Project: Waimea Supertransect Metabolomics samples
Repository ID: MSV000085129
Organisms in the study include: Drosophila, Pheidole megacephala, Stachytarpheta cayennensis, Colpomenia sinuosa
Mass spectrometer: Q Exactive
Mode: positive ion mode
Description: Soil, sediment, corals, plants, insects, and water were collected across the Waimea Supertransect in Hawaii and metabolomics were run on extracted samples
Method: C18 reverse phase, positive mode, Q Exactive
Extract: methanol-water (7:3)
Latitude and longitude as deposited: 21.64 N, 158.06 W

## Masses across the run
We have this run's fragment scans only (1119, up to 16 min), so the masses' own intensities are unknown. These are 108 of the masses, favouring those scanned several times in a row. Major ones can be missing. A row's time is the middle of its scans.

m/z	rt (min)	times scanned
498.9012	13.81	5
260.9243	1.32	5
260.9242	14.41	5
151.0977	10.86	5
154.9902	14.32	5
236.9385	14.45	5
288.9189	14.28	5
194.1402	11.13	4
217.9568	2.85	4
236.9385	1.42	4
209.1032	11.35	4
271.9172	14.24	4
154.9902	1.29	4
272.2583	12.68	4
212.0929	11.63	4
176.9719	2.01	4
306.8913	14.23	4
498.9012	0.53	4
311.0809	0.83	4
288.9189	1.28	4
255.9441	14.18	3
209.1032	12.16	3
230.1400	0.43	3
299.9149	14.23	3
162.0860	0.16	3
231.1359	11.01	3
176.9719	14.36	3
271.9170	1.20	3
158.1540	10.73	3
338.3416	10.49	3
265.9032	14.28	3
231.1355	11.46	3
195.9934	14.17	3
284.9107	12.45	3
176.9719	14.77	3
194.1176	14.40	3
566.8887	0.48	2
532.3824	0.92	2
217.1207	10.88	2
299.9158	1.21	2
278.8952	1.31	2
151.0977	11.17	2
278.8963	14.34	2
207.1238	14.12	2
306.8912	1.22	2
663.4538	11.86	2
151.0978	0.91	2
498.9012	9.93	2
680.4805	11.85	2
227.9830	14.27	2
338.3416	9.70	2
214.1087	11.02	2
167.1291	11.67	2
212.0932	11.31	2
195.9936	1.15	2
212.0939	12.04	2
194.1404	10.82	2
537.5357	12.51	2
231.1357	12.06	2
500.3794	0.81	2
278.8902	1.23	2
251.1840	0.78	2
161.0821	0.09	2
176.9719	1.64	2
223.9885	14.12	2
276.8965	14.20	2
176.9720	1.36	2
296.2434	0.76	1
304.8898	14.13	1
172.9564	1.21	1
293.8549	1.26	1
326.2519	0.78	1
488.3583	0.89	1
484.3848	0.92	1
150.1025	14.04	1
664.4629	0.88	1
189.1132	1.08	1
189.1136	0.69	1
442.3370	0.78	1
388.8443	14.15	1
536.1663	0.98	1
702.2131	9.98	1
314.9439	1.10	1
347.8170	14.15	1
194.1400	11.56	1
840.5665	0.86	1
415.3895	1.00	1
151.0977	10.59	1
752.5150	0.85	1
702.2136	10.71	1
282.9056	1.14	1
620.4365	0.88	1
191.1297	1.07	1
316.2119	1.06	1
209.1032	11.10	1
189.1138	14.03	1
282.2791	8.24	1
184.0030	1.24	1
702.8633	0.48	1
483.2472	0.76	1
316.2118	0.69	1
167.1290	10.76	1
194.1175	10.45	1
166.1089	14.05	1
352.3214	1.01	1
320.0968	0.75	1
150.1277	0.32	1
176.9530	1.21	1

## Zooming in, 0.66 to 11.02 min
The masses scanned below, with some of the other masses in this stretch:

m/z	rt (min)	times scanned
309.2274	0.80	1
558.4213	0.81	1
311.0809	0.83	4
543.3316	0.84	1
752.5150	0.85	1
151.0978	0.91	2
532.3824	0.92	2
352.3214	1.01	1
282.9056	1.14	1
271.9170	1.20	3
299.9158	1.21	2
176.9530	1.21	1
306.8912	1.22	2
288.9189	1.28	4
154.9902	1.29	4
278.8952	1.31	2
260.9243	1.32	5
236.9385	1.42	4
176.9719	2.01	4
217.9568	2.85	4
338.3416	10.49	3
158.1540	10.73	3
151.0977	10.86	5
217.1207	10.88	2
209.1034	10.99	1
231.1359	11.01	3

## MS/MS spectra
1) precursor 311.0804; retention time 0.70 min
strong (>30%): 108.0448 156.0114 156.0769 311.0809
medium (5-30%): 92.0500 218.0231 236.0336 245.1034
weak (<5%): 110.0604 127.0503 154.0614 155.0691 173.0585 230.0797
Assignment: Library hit: Sulfadimethoxine; C12H14N4O4S; [M+H]+; COc1cc(NS(=O)(=O)c2ccc(N)cc2)nc(OC)n1.

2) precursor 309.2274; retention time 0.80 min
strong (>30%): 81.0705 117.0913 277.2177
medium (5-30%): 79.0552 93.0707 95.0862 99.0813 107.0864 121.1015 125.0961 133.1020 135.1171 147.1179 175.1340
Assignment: C15H33O6+; most likely C15H32O6 as [M+H]+. No structure assigned. This scan alone may not settle the call.
Ranked candidates for C15H32O6 [M+H]+: OCCCOCCCOCCCOCCCOCCCO, p=0.08; PPG (5), CC(O)COC(C)COC(C)COC(C)COC(C)CO, p=0.04; something else, p=0.88

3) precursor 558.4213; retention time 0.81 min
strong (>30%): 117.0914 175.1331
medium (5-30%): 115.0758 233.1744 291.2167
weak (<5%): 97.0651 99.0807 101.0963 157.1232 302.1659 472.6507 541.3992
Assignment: Tentatively PPG (9), CC(O)COC(C)COC(C)COC(C)COC(C)COC(C)COC(C)COC(C)COC(C)CO or a related isomer (C27H56O10, [M+NH4]+).
Ranked candidates for C27H56O10 [M+NH4]+: PPG (9), CC(O)COC(C)COC(C)COC(C)COC(C)COC(C)COC(C)COC(C)COC(C)CO, p=0.34; something else, p=0.66

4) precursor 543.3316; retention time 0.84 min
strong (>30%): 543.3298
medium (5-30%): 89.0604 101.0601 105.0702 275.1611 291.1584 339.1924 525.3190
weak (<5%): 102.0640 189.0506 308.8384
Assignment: Small ions: 105.0702 C8H9+, 101.0601 C5H9O2+, 89.0604 C4H9O2+. Often a marker: 89.0604 (polyethylene glycol unit); isomers are possible.

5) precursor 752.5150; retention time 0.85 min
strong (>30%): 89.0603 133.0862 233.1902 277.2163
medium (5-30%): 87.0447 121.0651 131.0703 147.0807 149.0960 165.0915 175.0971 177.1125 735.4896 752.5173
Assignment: [M+NH4]+ of C38H70O13; best candidate, uncertain: CC(C)(C)CC(C)(C)c1ccc(OCCOCCOCCOCCOCCOCCOCCOCCOCCOCCOCCOCCO)cc1.
Ranked candidates for C38H70O13 [M+NH4]+: CC(C)(C)CC(C)(C)c1ccc(OCCOCCOCCOCCOCCOCCOCCOCCOCCOCCOCCOCCO)cc1, p=0.59; CCCCCCCCc1ccc(OCCOCCOCCOCCOCCOCCOCCOCCOCCOCCOCCOCCO)cc1, p=0.08; something else, p=0.33

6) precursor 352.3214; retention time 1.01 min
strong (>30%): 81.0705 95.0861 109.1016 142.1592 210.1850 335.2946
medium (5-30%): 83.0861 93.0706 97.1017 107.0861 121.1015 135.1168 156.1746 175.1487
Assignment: Composition C22H42NO2+; not identified further.

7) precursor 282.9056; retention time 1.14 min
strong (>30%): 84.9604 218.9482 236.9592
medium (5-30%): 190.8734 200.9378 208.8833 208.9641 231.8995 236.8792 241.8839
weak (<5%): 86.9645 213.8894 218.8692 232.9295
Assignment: Likely inorganic or metal-containing ion.

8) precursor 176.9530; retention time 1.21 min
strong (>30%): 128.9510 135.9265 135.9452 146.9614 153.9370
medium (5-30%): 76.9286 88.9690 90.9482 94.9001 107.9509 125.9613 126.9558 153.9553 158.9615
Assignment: Likely inorganic or metal-containing ion.

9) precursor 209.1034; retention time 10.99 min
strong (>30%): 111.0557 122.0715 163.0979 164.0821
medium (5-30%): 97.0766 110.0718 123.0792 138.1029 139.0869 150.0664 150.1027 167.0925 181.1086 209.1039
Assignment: C9H13N4O2+; most likely C9H12N4O2 as [M+H]+. No structure assigned.

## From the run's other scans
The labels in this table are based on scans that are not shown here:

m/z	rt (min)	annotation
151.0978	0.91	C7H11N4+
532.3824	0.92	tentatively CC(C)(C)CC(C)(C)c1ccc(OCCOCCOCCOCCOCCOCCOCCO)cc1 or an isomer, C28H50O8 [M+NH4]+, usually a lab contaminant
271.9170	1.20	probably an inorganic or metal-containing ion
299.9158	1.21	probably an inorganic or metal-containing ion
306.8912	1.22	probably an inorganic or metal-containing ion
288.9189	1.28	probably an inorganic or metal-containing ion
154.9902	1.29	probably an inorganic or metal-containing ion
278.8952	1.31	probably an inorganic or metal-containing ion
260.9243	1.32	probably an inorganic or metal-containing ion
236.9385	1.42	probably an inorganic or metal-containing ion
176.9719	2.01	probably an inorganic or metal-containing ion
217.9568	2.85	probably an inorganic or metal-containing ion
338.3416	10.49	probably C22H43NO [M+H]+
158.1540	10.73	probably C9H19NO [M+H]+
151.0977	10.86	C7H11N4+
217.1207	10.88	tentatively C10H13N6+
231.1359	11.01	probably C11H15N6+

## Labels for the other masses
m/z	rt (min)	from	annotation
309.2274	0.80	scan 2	probably C15H32O6 [M+H]+
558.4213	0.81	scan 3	tentatively PPG (9) or an isomer, C27H56O10 [M+NH4]+, usually a lab contaminant
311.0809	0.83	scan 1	putatively Sulfadimethoxine, C12H14N4O4S [M+H]+, often an added standard
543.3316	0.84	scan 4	not assigned
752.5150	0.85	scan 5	tentatively CC(C)(C)CC(C)(C)c1ccc(OCCOCCOCCOCCOCCOCCOCCOCCOCCOCCOCCOCCO)cc1, C38H70O13 [M+NH4]+, usually a lab contaminant
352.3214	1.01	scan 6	C22H42NO2+
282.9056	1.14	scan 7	probably an inorganic or metal-containing ion
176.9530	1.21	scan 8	probably an inorganic or metal-containing ion
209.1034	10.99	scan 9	probably C9H12N4O2 [M+H]+